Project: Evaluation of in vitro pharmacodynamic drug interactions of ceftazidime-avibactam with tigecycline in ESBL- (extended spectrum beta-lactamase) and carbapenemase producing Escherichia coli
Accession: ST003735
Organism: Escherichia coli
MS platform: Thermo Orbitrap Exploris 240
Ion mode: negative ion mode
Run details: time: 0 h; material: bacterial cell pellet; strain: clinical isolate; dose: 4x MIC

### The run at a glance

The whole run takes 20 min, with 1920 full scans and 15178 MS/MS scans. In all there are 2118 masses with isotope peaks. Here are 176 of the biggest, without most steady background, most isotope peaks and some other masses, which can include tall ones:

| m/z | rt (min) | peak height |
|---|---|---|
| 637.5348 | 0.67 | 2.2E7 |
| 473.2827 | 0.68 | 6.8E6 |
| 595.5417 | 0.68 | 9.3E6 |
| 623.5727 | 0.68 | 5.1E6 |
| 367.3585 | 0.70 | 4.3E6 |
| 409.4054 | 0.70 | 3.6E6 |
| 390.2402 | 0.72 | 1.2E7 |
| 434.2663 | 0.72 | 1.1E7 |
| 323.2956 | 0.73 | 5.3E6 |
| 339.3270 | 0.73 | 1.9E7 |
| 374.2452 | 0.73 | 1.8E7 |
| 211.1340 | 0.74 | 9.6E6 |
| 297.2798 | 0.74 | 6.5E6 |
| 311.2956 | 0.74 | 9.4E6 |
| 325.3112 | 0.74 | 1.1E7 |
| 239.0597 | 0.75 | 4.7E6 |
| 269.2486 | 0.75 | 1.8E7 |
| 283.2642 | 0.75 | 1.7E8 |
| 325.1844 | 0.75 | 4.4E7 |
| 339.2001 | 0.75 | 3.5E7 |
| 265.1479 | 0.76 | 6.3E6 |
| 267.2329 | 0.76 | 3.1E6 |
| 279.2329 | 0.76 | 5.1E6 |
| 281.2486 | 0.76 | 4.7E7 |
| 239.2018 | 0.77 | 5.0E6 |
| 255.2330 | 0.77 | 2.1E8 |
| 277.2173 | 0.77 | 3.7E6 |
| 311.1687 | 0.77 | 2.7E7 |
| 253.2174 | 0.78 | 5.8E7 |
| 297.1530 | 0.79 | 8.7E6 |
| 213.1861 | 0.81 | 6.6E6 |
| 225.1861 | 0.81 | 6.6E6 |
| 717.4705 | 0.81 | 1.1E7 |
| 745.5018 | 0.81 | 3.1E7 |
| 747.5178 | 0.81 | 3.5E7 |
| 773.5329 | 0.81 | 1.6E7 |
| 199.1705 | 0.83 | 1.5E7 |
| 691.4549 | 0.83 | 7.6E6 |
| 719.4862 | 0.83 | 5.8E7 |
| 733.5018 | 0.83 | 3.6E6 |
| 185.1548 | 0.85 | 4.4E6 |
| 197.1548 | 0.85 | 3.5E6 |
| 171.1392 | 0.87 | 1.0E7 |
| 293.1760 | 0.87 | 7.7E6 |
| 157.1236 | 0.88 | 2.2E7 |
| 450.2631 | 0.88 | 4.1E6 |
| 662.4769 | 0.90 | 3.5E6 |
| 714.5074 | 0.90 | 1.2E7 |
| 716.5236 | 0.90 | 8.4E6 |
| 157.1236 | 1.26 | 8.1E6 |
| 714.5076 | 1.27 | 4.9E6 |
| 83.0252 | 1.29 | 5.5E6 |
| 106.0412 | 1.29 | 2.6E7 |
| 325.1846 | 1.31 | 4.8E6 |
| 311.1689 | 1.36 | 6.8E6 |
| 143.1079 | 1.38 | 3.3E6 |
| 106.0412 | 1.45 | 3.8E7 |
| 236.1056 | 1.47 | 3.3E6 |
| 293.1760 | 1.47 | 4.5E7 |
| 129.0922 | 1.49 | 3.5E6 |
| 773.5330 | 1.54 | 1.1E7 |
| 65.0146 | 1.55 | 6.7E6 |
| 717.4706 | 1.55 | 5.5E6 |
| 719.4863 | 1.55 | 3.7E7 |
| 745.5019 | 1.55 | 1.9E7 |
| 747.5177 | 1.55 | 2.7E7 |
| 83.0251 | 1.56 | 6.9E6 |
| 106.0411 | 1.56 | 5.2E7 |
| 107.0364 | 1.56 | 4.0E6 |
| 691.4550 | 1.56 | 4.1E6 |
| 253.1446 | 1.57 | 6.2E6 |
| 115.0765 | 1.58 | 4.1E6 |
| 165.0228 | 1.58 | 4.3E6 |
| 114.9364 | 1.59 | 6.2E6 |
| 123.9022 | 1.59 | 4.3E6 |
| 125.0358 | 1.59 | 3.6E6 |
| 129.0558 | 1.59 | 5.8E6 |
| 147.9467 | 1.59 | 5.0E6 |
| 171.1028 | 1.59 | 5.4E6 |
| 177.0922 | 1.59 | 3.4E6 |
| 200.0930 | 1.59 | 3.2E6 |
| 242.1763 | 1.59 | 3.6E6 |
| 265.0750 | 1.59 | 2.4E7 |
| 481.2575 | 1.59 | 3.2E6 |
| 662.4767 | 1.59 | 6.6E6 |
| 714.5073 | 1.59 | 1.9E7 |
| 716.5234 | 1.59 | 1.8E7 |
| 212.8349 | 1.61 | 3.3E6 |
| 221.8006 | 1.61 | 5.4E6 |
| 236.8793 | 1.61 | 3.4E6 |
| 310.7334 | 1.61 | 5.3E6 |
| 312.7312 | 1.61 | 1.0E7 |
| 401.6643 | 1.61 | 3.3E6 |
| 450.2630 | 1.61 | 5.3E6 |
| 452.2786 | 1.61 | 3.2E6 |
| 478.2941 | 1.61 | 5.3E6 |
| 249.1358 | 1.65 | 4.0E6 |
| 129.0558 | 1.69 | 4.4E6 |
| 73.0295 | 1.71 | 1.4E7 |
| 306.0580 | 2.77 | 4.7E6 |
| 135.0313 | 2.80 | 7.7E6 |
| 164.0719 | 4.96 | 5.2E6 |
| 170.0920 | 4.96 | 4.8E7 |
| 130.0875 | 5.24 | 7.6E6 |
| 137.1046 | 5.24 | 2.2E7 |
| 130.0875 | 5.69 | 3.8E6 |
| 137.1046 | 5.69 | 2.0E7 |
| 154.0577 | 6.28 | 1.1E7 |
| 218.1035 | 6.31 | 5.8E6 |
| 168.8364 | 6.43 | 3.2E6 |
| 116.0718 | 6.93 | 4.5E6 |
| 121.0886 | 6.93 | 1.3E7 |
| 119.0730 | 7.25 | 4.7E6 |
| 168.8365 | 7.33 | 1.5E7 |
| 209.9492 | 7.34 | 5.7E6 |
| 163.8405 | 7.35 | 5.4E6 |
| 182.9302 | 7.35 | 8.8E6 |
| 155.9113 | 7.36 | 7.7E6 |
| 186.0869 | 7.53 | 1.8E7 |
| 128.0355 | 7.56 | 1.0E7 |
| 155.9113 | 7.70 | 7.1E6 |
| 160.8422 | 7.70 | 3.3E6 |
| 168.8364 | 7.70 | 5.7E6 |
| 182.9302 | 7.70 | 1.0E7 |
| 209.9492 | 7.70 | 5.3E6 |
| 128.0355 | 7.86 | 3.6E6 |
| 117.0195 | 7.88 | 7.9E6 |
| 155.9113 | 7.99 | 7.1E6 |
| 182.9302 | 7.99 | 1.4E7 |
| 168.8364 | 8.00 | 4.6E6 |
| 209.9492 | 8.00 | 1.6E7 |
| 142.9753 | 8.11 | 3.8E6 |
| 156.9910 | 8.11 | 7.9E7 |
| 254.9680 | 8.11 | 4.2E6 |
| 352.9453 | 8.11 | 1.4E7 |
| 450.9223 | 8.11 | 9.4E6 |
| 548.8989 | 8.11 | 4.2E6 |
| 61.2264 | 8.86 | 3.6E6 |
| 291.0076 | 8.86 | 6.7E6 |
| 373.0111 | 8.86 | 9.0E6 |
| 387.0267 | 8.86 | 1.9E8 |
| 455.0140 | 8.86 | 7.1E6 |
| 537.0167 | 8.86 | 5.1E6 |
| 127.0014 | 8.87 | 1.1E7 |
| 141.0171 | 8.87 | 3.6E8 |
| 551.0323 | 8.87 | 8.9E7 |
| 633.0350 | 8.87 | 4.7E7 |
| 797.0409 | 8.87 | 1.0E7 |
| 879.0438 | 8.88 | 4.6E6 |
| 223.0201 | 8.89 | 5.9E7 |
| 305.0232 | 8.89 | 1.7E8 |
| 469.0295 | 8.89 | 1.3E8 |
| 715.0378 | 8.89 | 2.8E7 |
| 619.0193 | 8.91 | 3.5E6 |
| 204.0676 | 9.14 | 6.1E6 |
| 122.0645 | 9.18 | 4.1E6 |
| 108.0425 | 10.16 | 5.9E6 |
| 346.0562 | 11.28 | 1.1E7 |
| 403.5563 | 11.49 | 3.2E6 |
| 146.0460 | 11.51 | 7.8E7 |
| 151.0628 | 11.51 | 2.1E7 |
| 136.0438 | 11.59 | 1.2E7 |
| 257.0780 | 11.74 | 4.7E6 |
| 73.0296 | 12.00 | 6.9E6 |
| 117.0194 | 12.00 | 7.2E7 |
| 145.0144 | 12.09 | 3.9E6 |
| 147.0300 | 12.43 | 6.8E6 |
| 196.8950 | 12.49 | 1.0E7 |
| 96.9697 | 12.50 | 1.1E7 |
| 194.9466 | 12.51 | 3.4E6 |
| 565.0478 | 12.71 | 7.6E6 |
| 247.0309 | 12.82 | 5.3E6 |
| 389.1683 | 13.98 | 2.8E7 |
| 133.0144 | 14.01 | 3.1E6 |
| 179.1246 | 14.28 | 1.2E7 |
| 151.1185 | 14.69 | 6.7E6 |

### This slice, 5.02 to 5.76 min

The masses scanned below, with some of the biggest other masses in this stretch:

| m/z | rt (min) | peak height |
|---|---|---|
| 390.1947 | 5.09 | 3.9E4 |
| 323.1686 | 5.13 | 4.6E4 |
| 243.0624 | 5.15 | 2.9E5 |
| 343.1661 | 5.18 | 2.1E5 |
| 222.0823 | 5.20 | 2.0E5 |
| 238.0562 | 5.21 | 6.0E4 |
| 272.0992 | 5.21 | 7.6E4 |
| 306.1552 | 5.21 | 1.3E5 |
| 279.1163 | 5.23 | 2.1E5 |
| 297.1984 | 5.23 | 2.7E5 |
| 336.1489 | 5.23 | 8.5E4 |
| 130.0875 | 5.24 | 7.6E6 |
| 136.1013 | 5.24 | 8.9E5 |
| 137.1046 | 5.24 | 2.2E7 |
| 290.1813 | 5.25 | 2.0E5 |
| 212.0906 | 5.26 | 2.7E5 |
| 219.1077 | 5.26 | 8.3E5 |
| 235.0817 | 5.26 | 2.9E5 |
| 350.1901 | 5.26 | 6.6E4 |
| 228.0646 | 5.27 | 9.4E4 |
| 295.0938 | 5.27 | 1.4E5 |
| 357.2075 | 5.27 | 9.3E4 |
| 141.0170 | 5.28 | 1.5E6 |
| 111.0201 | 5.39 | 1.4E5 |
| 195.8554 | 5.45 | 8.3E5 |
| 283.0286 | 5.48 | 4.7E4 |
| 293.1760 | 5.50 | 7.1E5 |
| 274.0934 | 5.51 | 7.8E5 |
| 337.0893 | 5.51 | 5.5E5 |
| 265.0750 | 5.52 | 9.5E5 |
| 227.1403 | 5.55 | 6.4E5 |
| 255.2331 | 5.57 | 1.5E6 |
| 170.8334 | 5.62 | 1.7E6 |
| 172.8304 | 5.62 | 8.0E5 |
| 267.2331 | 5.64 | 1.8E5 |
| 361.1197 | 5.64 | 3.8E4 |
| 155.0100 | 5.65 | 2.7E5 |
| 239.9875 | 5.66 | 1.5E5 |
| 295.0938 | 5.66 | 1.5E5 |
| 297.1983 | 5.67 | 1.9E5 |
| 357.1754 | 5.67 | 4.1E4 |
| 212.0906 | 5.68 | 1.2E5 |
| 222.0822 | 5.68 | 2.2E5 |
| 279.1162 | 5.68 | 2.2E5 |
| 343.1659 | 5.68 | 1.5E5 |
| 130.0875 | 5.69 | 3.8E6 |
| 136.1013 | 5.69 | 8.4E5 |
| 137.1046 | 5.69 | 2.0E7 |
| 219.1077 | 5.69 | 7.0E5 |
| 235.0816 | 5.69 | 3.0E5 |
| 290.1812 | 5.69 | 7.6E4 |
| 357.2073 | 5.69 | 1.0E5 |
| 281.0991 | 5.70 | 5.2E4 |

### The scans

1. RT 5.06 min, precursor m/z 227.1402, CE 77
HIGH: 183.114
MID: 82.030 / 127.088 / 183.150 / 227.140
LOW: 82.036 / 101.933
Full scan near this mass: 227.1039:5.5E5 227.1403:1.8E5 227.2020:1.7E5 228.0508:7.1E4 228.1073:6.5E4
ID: C11H19N2O3-; most likely C11H20N2O3 as [M-H]-. No structure assigned.
Peaks: 82.030: C4H4NO- | 127.088: C6H11N2O- | 183.114: C9H15N2O2- loss of C2H4O | 183.150: C10H19N2O- loss of CO2 | 227.140: precursor

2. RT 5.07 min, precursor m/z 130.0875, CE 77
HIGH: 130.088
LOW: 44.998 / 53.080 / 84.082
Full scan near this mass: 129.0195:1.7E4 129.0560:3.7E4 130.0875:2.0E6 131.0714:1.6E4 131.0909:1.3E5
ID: Ion formula C6H12NO2-; adduct and structure open. Class: Carboxylic acids and derivatives.
Peaks: 44.998: CHO2- loss of C5H11N | 84.082: C5H10N- loss of CH2O2 | 130.088: precursor

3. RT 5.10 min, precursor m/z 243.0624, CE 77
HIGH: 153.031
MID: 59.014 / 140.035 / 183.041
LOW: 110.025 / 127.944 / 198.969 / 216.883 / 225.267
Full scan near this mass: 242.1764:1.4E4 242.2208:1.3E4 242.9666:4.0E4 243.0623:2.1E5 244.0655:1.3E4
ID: Ion formula C9H11N2O6-; adduct and structure open. Class: Nucleoside and nucleotide analogues.
Peaks: 59.014: C2H3O2- | 110.025: C5H4NO2- | 140.035: C6H6NO3- | 153.031: C6H5N2O3- loss of C3H6O3 | 183.041: C7H7N2O4- loss of C2H4O2

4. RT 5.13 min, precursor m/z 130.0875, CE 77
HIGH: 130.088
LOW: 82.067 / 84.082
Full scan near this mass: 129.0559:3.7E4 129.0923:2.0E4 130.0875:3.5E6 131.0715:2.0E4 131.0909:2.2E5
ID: Ion formula C6H12NO2-; adduct and structure open. Class: Carboxylic acids and derivatives.
Peaks: 82.067: C5H8N- loss of CH4O2 | 84.082: C5H10N- loss of CH2O2 | 130.088: precursor

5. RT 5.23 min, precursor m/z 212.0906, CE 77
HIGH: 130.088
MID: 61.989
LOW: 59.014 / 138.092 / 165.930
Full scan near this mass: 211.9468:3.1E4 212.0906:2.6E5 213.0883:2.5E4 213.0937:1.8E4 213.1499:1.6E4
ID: No confident match or formula.

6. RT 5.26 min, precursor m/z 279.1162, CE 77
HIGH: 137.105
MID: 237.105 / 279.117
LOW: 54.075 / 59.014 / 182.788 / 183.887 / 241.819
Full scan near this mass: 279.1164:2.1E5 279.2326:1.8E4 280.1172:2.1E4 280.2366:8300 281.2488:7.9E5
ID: Losses from the precursor: C2H2O to 237.105.

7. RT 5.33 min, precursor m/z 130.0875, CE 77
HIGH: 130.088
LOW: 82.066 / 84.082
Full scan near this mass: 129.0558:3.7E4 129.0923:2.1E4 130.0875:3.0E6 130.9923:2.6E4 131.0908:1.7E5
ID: Ion formula C6H12NO2-; adduct and structure open. Class: Carboxylic acids and derivatives.
Peaks: 82.066: C5H8N- loss of CH4O2 | 84.082: C5H10N- loss of CH2O2 | 130.088: precursor

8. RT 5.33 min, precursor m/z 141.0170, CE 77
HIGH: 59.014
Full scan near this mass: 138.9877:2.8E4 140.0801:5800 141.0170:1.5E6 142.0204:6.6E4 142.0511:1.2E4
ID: Ion formula C4H6NaO4-; adduct and structure open. This ion alone may not settle the call.
Peaks: 59.014: C2H3O2- loss of C2H3NaO2

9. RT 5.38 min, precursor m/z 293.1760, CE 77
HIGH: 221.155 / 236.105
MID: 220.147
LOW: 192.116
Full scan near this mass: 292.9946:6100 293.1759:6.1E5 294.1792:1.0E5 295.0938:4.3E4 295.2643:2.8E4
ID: C17H25O4-; most likely C17H26O4 as [M-H]-. No structure assigned.
Peaks: 220.147: C14H20O2-• | 221.155: C14H21O2- loss of C3H4O2 | 236.105: C13H16O4-•
Structure candidates for C17H26O4 [M-H]-, most likely first: CC(C)(C)C1=CC(O)(CCC(=O)O)C=C(C(C)(C)C)C1=O (0.36) | CCOC(=O)C1=CC(O)(C(C)(C)C)C(=O)C(C(C)(C)C)=C1 (0.04) | (3,5-ditert-butyl-4-hydroxyphenyl) 3-hydroxypropanoate, CC(C)(C)c1cc(OC(=O)CCO)cc(C(C)(C)C)c1O (0.04) | other (0.56)

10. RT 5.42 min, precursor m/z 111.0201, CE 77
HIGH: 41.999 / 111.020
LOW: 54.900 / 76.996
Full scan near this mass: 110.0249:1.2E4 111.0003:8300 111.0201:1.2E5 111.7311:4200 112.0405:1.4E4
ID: Ion formula C4H3N2O2-; adduct and structure open.
Peaks: 41.999: CNO- loss of C3H3NO | 111.020: precursor

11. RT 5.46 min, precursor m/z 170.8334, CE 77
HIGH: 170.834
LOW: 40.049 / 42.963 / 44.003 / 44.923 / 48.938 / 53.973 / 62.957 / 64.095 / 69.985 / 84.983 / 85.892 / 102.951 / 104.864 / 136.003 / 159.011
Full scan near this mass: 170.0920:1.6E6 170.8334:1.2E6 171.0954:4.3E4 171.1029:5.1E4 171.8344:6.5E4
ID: Reads as inorganic or metal-containing ion.

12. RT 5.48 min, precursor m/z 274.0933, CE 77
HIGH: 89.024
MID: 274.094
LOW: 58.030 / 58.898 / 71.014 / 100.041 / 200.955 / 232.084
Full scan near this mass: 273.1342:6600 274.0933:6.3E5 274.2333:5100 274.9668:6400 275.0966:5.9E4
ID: C11H16NO7-; most likely C11H17NO7 as [M-H]-. No structure assigned.
Peaks: 58.030: C2H4NO- | 71.014: C3H3O2- | 89.024: C3H5O3- | 100.041: C4H6NO2- | 274.094: precursor
Structure candidates for C11H17NO7 [M-H]-, most likely first: CC(O)=NC1C2OCC(O2)C(O)C1OC(C)C(=O)O (0.43) | CC(=O)NC1C2COC(O2)C(O)C1OC(C)C(=O)O (0.06) | other (0.51)

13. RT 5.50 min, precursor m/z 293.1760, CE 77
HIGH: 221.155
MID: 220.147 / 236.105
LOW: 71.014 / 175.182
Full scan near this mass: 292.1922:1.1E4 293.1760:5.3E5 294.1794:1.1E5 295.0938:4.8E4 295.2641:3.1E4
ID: Formula only (level 4): ion C17H25O4-; adduct uncertain.
Peaks: 71.014: C3H3O2- | 220.147: C14H20O2-• | 221.155: C14H21O2- loss of C3H4O2 | 236.105: C13H16O4-•

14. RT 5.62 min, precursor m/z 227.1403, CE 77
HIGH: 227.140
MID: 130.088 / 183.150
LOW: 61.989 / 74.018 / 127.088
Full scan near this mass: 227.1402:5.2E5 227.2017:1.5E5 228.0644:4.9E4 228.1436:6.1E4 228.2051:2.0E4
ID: Ion formula C11H19N2O3-; adduct and structure open. Class: Carboxylic acids and derivatives.
Peaks: 127.088: C6H11N2O- | 130.088: C6H12NO2- loss of C5H7NO | 183.150: C10H19N2O- loss of CO2 | 227.140: precursor

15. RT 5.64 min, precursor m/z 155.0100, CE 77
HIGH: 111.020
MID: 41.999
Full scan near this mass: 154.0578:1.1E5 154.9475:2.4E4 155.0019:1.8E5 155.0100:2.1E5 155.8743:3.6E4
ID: C5H3N2O4-; most likely C5H4N2O4 as [M-H]-. No structure assigned.
Peaks: 41.999: CNO- | 111.020: C4H3N2O2- loss of CO2
Structure candidates for C5H4N2O4 [M-H]-, most likely first: Orotic acid, O=C(O)c1cc(O)nc(O)n1 (0.36) | other (0.64)

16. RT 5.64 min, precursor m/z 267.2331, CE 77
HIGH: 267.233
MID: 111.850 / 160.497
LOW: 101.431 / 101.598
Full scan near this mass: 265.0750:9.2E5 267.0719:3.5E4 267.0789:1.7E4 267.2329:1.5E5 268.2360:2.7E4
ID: Ion formula probably C17H31O2-. This scan alone may not settle the call.

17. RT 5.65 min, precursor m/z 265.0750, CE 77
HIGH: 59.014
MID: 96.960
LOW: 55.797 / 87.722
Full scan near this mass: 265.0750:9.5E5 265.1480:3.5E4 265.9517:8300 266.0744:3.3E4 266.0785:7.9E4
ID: Ion formula probably C10H17O6S-. This scan alone may not settle the call.
Peaks: 59.014: C2H3O2- | 96.960: HO4S-

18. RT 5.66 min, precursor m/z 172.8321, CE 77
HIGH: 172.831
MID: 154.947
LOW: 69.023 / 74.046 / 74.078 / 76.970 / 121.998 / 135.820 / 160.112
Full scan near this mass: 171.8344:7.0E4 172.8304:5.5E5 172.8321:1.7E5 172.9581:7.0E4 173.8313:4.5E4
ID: Reads as inorganic or metal-containing ion.

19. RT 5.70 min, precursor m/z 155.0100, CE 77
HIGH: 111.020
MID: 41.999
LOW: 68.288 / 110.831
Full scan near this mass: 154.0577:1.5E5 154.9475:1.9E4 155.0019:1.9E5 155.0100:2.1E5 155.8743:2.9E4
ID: C5H3N2O4-; most likely C5H4N2O4 as [M-H]-. No structure assigned. The spectrum may be mixed.
Peaks: 41.999: CNO- | 111.020: C4H3N2O2- loss of CO2
Structure candidates for C5H4N2O4 [M-H]-, most likely first: Orotic acid, O=C(O)c1cc(O)nc(O)n1 (0.36) | other (0.64)

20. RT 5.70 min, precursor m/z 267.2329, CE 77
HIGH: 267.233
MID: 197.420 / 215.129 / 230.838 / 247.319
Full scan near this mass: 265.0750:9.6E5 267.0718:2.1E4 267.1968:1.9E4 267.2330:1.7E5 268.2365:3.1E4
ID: Ion formula probably C17H31O2-. This scan alone may not settle the call.

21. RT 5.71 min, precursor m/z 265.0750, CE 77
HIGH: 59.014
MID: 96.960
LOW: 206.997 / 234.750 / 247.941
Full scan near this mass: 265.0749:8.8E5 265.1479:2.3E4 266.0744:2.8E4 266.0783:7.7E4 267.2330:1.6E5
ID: Ion formula probably C10H17O6S-.
Peaks: 59.014: C2H3O2- | 96.960: HO4S- | 206.997: C6H7O6S- loss of C4H10

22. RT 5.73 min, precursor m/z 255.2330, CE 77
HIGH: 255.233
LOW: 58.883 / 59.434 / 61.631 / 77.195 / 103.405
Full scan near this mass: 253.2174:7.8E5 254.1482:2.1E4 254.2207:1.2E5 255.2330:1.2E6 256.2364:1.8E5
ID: Ion formula C16H31O2-; adduct and structure open. This scan alone may not settle the call.

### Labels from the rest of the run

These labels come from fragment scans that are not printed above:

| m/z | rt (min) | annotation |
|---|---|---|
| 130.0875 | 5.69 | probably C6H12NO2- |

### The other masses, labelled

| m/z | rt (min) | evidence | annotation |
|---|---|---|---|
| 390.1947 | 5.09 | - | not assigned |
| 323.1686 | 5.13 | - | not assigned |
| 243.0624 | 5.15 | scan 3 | C9H11N2O6- |
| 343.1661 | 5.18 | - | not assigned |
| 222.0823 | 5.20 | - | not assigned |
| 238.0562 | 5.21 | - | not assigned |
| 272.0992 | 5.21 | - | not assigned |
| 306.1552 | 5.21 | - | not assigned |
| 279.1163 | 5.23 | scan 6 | not assigned |
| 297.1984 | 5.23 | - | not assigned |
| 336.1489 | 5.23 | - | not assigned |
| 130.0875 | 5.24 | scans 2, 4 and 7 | C6H12NO2- |
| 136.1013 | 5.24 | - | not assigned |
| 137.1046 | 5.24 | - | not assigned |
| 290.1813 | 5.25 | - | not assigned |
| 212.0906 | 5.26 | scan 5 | not assigned |
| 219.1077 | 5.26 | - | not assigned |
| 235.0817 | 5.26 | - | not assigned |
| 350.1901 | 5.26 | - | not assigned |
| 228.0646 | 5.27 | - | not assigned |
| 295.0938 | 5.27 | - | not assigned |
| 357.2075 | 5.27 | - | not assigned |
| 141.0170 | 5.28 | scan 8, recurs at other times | probably C4H6NaO4- (perhaps background, or a peak's tail) |
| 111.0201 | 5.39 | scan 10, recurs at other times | C4H3N2O2- (perhaps background, or a peak's tail) |
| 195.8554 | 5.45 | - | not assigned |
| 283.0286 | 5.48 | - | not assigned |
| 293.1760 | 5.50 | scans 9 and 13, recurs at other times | probably C17H26O4 [M-H]- (perhaps background, or a peak's tail) |
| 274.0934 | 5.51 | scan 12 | probably C11H17NO7 [M-H]- |
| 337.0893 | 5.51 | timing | probably [M+NO3]- of the molecule that gives 274.0934 (C11H17NO7) |
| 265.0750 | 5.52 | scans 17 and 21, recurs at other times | tentatively C10H17O6S- (perhaps background, or a peak's tail) |
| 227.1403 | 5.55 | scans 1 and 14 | probably C11H20N2O3 [M-H]- |
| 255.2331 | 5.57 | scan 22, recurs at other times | probably C16H31O2- (perhaps background, or a peak's tail) |
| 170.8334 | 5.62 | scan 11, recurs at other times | probably an inorganic or metal-containing ion (perhaps background, or a peak's tail) |
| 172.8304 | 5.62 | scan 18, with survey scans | probably an isotope peak of 170.8334 |
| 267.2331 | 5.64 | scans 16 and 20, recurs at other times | tentatively C17H31O2- (perhaps background, or a peak's tail) |
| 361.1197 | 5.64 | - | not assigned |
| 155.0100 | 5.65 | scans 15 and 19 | probably C5H4N2O4 [M-H]- |
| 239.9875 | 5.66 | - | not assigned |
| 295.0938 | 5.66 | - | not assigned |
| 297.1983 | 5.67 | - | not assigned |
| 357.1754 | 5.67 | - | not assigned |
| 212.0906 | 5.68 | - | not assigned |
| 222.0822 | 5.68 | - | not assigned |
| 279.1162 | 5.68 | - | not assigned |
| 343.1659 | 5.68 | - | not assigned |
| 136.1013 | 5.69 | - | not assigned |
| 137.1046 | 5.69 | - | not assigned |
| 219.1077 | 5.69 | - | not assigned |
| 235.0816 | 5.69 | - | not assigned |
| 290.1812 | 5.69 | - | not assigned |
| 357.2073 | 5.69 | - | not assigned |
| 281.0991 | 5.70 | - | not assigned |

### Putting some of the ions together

- At 5.51 min, 2 masses probably come from one molecule, C11H17NO7: 274.0934 [M-H]- and 337.0893 [M+NO3]-.